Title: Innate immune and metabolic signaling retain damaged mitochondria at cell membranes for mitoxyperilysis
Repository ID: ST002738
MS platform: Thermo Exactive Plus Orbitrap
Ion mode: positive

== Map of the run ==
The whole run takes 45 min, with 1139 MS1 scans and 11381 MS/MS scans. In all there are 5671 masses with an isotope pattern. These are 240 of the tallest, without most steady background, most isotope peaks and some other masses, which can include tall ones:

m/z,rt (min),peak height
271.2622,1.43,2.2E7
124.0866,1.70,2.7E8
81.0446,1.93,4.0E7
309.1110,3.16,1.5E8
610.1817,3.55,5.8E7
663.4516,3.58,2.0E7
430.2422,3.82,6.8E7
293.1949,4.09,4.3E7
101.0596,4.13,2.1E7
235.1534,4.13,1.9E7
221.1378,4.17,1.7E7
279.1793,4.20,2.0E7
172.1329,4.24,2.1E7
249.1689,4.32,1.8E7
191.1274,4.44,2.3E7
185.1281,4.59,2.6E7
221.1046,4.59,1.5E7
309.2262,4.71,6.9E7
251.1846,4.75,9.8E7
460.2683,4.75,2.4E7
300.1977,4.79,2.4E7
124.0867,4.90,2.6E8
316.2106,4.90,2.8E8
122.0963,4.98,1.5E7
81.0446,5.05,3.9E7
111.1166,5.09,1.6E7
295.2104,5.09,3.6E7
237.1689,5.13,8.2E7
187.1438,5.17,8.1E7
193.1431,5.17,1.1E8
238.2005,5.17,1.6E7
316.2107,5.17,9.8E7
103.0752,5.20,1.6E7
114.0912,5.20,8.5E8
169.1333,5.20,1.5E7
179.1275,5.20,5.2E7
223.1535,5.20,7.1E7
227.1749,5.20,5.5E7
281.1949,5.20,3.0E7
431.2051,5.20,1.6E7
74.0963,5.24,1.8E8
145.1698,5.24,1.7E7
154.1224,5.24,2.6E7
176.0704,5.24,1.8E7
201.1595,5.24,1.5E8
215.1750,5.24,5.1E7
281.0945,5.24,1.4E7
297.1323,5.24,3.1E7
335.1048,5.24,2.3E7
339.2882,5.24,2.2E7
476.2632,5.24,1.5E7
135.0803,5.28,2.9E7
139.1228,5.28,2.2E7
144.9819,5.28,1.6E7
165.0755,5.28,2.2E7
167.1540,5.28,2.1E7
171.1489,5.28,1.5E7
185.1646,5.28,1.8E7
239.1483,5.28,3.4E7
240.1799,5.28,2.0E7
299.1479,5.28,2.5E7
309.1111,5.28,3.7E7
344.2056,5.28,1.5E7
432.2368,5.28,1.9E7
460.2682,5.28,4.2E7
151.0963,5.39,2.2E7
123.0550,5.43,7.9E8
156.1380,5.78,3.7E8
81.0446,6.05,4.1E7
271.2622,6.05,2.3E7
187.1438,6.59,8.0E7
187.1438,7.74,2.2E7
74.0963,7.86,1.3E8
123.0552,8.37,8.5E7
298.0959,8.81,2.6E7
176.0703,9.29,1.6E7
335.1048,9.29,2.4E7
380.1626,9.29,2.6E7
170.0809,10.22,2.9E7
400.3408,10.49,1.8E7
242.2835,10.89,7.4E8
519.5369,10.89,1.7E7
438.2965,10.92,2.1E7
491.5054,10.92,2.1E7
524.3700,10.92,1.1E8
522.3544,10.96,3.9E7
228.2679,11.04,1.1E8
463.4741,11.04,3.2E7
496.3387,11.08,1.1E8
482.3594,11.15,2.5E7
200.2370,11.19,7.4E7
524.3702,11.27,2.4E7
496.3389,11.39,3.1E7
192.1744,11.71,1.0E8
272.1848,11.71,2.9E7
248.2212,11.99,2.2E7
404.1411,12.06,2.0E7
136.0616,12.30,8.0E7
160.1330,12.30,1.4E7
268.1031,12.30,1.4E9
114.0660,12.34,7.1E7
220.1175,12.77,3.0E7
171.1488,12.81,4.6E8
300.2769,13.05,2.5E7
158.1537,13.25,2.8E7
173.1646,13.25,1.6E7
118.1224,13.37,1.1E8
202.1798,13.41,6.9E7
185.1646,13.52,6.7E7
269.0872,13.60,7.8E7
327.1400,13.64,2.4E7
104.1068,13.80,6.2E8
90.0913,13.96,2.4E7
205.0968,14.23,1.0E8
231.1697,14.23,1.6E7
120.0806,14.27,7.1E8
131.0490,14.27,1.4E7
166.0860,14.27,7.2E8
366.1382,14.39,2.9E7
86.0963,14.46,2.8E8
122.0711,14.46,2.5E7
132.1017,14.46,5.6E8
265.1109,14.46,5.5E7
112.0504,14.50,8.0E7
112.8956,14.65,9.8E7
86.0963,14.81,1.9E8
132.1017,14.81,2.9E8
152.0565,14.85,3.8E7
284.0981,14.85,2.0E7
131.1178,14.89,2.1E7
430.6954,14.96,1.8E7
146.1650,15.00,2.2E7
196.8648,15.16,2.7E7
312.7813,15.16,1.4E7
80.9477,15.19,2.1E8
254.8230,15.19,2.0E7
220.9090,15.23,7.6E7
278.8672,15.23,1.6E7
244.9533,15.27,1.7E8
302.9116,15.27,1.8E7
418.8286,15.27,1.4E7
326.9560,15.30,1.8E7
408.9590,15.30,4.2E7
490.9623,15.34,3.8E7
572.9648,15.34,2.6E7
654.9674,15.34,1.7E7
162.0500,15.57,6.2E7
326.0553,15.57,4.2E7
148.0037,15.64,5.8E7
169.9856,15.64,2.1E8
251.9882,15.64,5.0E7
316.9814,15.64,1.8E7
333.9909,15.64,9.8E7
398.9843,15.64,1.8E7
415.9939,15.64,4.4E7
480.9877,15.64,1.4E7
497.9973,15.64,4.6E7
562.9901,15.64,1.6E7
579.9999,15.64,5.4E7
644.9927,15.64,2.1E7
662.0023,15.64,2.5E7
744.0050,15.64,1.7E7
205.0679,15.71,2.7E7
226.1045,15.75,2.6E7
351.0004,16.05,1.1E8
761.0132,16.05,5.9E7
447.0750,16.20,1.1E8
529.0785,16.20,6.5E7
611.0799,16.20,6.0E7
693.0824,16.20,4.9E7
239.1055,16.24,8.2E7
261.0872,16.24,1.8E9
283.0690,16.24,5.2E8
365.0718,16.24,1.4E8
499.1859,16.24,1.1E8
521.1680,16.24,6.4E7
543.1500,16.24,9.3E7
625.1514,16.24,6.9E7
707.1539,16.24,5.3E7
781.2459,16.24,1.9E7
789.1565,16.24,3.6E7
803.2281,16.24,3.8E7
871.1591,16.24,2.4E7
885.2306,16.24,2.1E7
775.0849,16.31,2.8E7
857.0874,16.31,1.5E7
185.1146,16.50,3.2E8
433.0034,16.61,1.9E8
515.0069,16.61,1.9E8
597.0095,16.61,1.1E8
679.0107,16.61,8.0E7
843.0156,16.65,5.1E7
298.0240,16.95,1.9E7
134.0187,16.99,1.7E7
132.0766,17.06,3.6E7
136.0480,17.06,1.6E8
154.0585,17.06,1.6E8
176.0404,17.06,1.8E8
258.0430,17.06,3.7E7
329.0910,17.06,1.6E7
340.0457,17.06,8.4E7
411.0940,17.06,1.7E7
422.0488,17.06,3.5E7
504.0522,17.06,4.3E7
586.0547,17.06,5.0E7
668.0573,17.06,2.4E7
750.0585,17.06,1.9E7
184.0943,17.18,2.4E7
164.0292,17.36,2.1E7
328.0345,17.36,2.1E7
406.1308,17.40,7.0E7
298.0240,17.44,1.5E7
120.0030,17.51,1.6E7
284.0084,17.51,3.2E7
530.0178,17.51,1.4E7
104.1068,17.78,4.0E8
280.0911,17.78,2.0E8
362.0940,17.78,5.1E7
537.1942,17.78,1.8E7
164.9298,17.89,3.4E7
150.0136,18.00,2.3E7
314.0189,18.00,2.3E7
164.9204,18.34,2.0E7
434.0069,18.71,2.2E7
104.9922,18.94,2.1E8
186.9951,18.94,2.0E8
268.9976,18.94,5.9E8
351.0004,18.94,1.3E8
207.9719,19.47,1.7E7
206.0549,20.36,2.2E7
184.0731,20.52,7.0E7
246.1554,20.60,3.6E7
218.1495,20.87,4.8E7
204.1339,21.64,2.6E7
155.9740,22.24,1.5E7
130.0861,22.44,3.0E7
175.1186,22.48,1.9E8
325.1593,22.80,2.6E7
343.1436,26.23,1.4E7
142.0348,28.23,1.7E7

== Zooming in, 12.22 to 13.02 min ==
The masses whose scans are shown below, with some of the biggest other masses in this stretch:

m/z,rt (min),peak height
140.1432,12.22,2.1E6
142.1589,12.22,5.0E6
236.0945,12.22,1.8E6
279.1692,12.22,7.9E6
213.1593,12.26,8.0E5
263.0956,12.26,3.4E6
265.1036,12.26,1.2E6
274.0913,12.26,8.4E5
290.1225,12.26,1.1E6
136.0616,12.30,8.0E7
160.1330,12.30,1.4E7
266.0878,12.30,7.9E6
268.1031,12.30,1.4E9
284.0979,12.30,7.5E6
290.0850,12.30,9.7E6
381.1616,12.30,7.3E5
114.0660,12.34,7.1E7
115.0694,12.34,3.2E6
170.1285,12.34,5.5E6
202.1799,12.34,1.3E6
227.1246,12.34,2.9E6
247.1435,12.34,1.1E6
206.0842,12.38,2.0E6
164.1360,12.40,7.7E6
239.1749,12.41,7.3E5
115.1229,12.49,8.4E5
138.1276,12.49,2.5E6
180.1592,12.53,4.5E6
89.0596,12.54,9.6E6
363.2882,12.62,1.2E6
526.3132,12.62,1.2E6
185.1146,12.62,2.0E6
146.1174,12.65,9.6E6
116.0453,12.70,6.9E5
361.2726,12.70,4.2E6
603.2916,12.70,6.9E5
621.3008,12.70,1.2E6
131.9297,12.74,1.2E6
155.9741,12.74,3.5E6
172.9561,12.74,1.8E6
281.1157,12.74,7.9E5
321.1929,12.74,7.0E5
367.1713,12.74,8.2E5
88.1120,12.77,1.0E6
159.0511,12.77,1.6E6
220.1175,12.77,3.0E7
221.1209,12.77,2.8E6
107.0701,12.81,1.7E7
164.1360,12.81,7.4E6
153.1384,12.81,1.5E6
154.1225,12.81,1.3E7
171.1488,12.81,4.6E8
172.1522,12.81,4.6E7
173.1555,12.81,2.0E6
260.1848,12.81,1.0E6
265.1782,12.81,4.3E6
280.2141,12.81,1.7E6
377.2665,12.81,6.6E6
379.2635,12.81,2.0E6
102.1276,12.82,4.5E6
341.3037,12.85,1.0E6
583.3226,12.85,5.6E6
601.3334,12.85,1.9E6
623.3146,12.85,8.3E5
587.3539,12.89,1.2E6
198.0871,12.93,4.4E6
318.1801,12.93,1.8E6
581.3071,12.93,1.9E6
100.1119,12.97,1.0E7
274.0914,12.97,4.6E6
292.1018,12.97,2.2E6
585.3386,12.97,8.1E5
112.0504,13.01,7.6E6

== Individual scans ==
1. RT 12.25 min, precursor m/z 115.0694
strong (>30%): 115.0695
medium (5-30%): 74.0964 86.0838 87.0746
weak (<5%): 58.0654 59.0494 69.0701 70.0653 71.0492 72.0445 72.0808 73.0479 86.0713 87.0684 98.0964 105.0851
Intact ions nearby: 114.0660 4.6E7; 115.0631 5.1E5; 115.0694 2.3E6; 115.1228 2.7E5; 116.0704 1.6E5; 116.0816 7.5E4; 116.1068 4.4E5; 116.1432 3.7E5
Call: The ion is C4H8N3O+. The selected precursor is its M+1 isotope peak.

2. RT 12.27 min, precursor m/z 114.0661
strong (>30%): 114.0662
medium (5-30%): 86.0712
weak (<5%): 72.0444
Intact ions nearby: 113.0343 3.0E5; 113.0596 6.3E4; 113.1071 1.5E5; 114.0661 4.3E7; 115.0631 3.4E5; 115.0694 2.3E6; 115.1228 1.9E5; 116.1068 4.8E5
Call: Ion C4H8N3O+, likely [M+H]+ of C4H7N3O; structure open.
Peak assignments:
72.0444 C3H6NO+ (CH2N2 lost)
86.0712 C3H8N3+ (CO lost)
114.0662 C4H8N3O+ precursor

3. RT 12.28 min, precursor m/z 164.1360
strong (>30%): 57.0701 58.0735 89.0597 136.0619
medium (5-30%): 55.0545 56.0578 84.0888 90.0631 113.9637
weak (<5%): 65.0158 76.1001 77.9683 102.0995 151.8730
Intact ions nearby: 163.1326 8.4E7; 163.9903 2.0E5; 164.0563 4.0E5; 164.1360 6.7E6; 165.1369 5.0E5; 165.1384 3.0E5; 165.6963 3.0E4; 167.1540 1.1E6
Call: Unassigned.

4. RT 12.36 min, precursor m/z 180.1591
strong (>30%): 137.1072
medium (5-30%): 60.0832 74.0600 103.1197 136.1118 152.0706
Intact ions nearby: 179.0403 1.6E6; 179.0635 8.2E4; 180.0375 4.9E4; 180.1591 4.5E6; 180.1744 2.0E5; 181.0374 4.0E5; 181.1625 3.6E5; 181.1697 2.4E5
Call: Not annotated.

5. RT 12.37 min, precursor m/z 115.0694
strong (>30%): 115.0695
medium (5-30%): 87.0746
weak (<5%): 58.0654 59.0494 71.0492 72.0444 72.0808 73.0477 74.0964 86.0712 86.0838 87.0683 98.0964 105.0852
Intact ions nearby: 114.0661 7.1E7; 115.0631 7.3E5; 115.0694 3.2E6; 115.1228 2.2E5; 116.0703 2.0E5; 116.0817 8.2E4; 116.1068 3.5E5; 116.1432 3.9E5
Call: The ion is C4H8N3O+. The selected precursor is its M+1 isotope peak.

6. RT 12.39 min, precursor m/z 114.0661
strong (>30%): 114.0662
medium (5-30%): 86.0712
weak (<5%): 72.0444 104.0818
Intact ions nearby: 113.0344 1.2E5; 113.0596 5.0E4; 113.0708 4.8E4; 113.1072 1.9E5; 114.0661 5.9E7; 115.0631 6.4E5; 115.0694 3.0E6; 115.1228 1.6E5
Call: [M+H]+ of C4H7N3O; probably Creatinine, CN1CC(=O)NC1=N or a near isomer.
Possible structures (probability):
Creatinine, CN1CC(=O)NC1=N as [M+H]+: 36%
Creatine, CN(CC(=O)O)C(=N)N as [M+H-H2O]+: 5%
not listed: 59%
Peak assignments:
72.0444 C3H6NO+ (CH2N2 lost)
86.0712 C3H8N3+ (CO lost)
114.0662 C4H8N3O+ precursor

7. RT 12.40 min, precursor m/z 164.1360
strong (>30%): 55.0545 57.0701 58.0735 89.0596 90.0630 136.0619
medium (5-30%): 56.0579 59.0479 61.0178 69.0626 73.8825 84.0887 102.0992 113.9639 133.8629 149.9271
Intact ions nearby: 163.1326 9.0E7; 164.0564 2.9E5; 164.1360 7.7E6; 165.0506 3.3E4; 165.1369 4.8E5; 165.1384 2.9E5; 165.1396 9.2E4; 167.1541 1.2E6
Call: Not annotated.

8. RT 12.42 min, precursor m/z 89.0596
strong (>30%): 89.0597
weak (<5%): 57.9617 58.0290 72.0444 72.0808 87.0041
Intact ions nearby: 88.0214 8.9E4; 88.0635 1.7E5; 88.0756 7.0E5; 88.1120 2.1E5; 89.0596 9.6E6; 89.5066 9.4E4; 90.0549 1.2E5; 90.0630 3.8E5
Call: Ion formula probably C4H9O2+. Another ion of the same compound would help confirm this.

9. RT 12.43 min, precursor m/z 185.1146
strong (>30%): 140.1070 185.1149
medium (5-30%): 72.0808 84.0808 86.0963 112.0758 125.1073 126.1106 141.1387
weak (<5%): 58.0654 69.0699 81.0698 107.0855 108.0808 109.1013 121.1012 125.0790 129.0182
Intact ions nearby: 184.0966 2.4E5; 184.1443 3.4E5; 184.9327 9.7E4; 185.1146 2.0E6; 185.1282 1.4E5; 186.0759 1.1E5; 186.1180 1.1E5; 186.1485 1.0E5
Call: Fragments with one fitting formula: 140.1070 C8H14NO+, 125.1073 C7H13N2+, 112.0758 C6H10NO+.

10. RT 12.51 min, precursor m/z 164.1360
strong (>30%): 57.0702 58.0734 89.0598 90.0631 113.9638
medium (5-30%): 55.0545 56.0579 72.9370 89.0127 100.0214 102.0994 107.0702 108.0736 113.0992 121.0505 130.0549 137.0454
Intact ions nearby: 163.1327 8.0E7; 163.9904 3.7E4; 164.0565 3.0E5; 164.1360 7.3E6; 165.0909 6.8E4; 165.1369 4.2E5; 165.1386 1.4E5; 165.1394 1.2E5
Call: Mass differences fit C4H8 to 108.0736.

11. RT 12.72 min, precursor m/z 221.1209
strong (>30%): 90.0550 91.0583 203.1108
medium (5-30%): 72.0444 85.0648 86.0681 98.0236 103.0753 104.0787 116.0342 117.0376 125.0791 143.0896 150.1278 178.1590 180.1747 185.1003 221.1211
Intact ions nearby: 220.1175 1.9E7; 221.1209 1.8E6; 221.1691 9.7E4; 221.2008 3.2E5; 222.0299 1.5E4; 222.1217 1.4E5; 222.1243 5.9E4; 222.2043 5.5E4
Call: The ion is C9H18NO5+. The selected precursor is its M+1 isotope peak.

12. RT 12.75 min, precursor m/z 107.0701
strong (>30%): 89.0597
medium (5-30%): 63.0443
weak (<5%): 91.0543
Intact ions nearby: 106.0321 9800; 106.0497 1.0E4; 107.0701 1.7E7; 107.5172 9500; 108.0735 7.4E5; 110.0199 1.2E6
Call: Tentatively Diethylene glycol, OCCOCCO or a related isomer (C4H10O3, [M+H]+). Likely class: Organooxygen compounds.
Possible structures for C4H10O3 [M+H]+ (probability):
Diethylene glycol, OCCOCCO: 47%
not listed: 53%
Peak assignments:
63.0443 C2H7O2+ (C2H4O lost)
89.0597 C4H9O2+ (H2O lost)

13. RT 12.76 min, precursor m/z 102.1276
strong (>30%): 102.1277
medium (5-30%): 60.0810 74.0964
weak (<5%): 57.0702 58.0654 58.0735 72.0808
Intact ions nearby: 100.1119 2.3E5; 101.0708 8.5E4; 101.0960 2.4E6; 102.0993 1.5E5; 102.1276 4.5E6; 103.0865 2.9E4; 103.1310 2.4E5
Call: Ion C6H16N+, likely [M+H]+ of C6H15N; structure open. Likely class: Organonitrogen compounds.
Possible structures for C6H15N [M+H]+ (probability):
Dipropylamine, CCCNCCC: 39%
Triethylamine, CCN(CC)CC: 7%
not listed: 54%
Peak assignments:
57.0702 C4H9+ (C2H7N lost)
58.0654 C3H8N+ (C3H8 lost)
60.0810 C3H10N+ (C3H6 lost)
72.0808 C4H10N+ (C2H6 lost)
74.0964 C4H12N+ (C2H4 lost)
102.1277 C6H16N+ precursor

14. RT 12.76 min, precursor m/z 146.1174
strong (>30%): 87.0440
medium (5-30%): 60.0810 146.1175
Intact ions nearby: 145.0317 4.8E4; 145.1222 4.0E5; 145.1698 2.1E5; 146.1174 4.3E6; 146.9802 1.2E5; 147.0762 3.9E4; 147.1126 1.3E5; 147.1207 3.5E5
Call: The ion is C7H16NO2+.
Peak assignments:
60.0810 C3H10N+ (C4H6O2 lost)
87.0440 C4H7O2+ (C3H9N lost)
146.1175 C7H16NO2+ precursor

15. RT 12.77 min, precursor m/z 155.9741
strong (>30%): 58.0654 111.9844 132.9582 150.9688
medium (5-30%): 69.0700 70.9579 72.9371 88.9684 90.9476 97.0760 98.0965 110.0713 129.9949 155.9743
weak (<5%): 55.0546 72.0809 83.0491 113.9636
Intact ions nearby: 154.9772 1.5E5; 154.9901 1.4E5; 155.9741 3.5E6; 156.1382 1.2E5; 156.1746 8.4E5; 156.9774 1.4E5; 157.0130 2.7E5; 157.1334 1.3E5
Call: Likely inorganic or metal-containing ion.

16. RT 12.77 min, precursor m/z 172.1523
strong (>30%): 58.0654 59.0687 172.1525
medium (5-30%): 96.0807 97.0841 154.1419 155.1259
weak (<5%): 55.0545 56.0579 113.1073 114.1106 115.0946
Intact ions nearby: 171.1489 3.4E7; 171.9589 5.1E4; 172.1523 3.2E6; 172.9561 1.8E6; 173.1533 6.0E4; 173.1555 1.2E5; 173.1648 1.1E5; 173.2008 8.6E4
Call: The ion is C9H19N2O+. The selected precursor is its M+1 isotope peak.

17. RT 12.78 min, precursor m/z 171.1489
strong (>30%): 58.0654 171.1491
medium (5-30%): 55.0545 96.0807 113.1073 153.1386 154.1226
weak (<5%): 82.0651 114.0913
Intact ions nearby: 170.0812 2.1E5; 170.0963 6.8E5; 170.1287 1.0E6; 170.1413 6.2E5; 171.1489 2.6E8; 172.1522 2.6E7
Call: The ion is C9H19N2O+.
Peak assignments:
55.0545 C4H7+
58.0654 C3H8N+
96.0807 C6H10N+ (C3H9NO lost)
113.1073 C6H13N2+ (C3H6O lost)
114.0913 C6H12NO+ (C3H7N lost)
153.1386 C9H17N2+ (H2O lost)
154.1226 C9H16NO+ (NH3 lost)
171.1491 C9H19N2O+ precursor

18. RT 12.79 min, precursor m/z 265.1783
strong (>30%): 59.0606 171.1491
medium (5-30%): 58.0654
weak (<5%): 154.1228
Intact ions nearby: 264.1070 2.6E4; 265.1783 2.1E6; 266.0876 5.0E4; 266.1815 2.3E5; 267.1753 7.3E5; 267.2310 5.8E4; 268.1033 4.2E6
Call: Fragments with one fitting formula: 171.1491 C9H19N2O+, 59.0606 C2H7N2+, 58.0654 C3H8N+.

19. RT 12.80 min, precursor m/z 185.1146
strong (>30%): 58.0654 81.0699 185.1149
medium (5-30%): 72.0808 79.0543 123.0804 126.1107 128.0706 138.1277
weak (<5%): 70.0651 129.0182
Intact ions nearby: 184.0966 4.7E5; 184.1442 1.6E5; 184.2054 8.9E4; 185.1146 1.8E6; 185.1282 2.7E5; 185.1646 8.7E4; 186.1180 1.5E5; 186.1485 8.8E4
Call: Fragments with one fitting formula: 128.0706 C6H10NO2+.

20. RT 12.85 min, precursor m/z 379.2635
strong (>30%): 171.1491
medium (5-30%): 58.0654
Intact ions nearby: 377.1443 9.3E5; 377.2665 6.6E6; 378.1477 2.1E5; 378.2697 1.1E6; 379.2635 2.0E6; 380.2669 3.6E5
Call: Fragments with one fitting formula: 171.1491 C9H19N2O+, 58.0654 C3H8N+.

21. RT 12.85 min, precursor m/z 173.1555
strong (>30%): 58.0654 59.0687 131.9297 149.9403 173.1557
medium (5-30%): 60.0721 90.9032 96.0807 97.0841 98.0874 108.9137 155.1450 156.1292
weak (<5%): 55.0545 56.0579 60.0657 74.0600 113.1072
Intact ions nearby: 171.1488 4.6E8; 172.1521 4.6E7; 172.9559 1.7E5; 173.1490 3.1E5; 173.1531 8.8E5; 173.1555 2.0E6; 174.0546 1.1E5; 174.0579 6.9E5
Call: The ion is C9H19N2O+. The selected precursor is its M+2 isotope peak.

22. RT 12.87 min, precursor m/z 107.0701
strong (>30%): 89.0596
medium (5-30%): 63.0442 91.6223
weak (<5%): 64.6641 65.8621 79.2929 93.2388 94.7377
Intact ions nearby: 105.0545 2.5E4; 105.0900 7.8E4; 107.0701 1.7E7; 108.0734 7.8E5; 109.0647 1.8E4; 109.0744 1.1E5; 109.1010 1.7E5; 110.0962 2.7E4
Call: Ion C4H11O3+, likely [M+H]+ of C4H10O3; structure open.
Possible structures for C4H10O3 [M+H]+ (probability):
Diethylene glycol, OCCOCCO: 41%
1,2,4-Butanetriol, OCCC(O)CO: 19%
3-methoxypropane-1,2-diol, COCC(O)CO: 12%
1-Deoxy-threitol, CC(O)C(O)CO: 8%
not listed: 20%
Peak assignments:
63.0442 C2H7O2+ (C2H4O lost)
89.0596 C4H9O2+ (H2O lost)

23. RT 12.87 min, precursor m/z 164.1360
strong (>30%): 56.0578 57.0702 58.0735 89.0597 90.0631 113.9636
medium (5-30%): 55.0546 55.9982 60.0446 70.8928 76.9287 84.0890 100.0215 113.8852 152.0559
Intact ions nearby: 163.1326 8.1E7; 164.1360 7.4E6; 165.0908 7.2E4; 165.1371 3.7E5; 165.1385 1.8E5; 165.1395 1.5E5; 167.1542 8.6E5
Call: No annotation.

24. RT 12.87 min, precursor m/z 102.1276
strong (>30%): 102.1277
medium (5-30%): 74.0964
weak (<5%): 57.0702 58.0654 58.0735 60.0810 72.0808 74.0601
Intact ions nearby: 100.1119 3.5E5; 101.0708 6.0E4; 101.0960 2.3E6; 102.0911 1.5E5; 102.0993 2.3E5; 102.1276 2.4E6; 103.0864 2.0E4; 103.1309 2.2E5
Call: Ion C6H16N+, likely [M+H]+ of C6H15N; structure open. Likely class: Organonitrogen compounds.
Possible structures for C6H15N [M+H]+ (probability):
Triethylamine, CCN(CC)CC: 44%
not listed: 56%
Peak assignments:
57.0702 C4H9+ (C2H7N lost)
58.0654 C3H8N+ (C3H8 lost)
60.0810 C3H10N+ (C3H6 lost)
72.0808 C4H10N+ (C2H6 lost)
74.0964 C4H12N+ (C2H4 lost)
102.1277 C6H16N+ precursor

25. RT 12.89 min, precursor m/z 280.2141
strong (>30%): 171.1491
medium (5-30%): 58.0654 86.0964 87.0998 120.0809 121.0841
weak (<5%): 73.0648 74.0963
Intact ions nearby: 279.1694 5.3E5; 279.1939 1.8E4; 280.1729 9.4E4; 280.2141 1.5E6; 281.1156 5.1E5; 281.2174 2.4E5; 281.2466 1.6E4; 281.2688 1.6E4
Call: Fragments with one fitting formula: 171.1491 C9H19N2O+, 86.0964 C5H12N+, 58.0654 C3H8N+. Possible markers: 86.0964 (leucine or isoleucine immonium).

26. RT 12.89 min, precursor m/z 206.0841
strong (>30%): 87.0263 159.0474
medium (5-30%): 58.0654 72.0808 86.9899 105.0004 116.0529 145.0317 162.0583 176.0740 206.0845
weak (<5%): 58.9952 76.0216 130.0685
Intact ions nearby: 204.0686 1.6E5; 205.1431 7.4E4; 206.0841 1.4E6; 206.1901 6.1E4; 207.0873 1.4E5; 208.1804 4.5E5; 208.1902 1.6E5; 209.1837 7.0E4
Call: The ion is C8H16NO3S+. Likely class: Carboxylic acids and derivatives.
Peak assignments:
58.0654 C3H8N+
72.0808 C4H10N+
86.9899 C3H3OS+
87.0263 C4H7S+
105.0004 C3H5O2S+
116.0529 C5H10NS+ (C3H6O3 lost)
130.0685 C6H12NS+ (C2H4O3 lost)
145.0317 C6H9O2S+ (C2H7NO lost)
159.0474 C7H11O2S+ (CH5NO lost)
162.0583 C6H12NO2S+ (C2H4O lost)
176.0740 C7H14NO2S+ (CH2O lost)
206.0845 C8H16NO3S+ precursor

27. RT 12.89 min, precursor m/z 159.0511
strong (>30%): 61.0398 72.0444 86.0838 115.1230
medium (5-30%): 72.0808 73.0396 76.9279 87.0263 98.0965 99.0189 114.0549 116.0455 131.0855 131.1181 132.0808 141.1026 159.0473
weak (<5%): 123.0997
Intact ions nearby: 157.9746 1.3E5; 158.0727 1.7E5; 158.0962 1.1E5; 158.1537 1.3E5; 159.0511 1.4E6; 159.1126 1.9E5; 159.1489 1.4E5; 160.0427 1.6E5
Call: The ion is C4H7N4O3+.

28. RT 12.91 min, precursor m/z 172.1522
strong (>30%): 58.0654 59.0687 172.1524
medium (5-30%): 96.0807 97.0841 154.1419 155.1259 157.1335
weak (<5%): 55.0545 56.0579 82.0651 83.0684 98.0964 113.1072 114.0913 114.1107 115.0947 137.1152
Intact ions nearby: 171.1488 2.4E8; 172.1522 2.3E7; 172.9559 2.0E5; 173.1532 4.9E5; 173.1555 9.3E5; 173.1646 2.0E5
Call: Ion C9H19N2O+, likely [M+H]+ of C9H18N2O; structure open. The selected precursor is its M+1 isotope peak.

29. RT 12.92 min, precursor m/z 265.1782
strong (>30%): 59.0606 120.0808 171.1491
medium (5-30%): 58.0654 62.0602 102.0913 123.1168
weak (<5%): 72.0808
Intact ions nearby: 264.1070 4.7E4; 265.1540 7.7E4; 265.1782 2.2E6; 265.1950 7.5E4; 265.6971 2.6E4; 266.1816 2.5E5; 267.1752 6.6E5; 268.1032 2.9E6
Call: Fragments with one fitting formula: 171.1491 C9H19N2O+, 123.1168 C9H15+, 102.0913 C5H12NO+, 62.0602 C2H8NO+, 59.0606 C2H7N2+, 58.0654 C3H8N+.

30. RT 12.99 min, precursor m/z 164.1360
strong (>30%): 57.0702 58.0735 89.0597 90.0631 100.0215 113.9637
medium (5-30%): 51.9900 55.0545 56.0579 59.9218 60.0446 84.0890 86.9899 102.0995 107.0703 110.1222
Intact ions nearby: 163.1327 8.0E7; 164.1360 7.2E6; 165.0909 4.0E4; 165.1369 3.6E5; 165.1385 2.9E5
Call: Not annotated.

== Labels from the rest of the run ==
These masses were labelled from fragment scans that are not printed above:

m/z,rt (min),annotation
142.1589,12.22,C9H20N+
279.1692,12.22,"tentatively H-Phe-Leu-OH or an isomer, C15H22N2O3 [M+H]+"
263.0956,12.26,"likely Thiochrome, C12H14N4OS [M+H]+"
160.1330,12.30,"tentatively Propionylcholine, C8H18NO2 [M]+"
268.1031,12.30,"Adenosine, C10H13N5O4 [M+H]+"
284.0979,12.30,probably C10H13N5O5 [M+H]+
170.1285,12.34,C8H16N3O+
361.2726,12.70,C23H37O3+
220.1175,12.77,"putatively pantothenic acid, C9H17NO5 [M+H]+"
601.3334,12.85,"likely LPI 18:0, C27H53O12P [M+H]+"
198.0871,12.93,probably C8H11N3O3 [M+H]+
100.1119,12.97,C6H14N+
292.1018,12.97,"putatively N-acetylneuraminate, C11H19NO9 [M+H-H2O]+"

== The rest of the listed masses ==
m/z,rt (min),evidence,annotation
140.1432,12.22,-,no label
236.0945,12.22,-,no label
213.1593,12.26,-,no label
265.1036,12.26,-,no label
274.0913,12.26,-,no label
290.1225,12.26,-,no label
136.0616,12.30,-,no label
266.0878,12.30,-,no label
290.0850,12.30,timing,probably [M+Na]+ of the molecule that gives 268.1031 (Adenosine)
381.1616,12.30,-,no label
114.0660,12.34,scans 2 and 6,"likely Creatinine or an isomer, C4H7N3O [M+H]+"
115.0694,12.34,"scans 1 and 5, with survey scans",probably an isotope peak of 114.0660
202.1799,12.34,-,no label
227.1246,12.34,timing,probably [2M+H]+ of the molecule that gives 114.0660 (likely Creatinine or an isomer)
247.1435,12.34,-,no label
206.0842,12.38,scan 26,C8H16NO3S+
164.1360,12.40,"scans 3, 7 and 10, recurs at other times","no label (perhaps background, or a peak's tail)"
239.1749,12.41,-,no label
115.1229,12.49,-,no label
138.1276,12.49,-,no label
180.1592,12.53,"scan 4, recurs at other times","no label (perhaps background, or a peak's tail)"
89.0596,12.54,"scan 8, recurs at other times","tentatively C4H9O2+ (perhaps background, or a peak's tail)"
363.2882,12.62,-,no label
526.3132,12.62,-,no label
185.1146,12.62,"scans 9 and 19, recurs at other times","no label (perhaps background, or a peak's tail)"
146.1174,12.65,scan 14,C7H16NO2+
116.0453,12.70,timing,probably an in-source fragment of the molecule that gives 159.0511 (C4H7N4O3+)
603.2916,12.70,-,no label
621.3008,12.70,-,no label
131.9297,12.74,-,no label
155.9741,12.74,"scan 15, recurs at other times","probably an inorganic or metal-containing ion (perhaps background, or a peak's tail)"
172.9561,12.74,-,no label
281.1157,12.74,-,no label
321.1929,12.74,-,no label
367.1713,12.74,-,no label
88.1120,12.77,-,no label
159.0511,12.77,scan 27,probably C4H7N4O3+
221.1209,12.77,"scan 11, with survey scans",probably an isotope peak of 220.1175
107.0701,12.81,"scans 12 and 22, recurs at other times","tentatively Diethylene glycol or an isomer, C4H10O3 [M+H]+, usually a lab contaminant (perhaps background, or a peak's tail)"
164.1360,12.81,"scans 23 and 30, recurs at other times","no label (perhaps background, or a peak's tail)"
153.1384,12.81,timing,probably [M+H-H2O]+ of the molecule that gives 171.1488 (C9H18N2O)
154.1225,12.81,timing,probably [M+H-NH3]+ of the molecule that gives 171.1488 (C9H18N2O)
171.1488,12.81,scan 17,"C9H19N2O+, which with 153.1384 and 154.1225 fits [M+H]+ of C9H18N2O"
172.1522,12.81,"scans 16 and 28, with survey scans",probably an isotope peak of 171.1488
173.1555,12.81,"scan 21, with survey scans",probably an isotope peak of 171.1488
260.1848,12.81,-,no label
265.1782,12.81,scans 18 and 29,no label
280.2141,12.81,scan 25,no label
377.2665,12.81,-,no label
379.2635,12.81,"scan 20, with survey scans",probably an isotope peak of 377.2665
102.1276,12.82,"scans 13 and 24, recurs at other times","probably C6H15N [M+H]+ (perhaps background, or a peak's tail)"
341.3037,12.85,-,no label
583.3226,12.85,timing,probably [M+H-H2O]+ of the molecule that gives 601.3334 (likely LPI 18:0)
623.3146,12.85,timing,probably [M+Na]+ of the molecule that gives 601.3334 (likely LPI 18:0)
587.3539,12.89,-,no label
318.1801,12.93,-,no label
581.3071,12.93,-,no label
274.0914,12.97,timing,probably [M+H-2H2O]+ of the molecule that gives 292.1018 (putatively N-acetylneuraminate)
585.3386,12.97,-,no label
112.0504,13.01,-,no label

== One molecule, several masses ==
- At 12.30 min, 2 masses probably come from one molecule, Adenosine (C10H13N5O4): 268.1031 [M+H]+ and 290.0850 [M+Na]+.
- At 12.34 min, 2 masses probably come from one molecule, likely Creatinine or an isomer (C4H7N3O): 114.0660 [M+H]+ and 227.1246 [2M+H]+.
- At 12.81 min, 3 masses probably come from one molecule, C9H18N2O: 171.1488 [M+H]+, 153.1384 [M+H-H2O]+ and 154.1225 [M+H-NH3]+.
- At 12.85 min, 3 masses probably come from one molecule, likely LPI 18:0 (C27H53O12P): 601.3334 [M+H]+, 623.3146 [M+Na]+ and 583.3226 [M+H-H2O]+.
- At 12.97 min, 2 masses probably come from one molecule, putatively N-acetylneuraminate (C11H19NO9): 292.1018 [M+H-H2O]+ and 274.0914 [M+H-2H2O]+.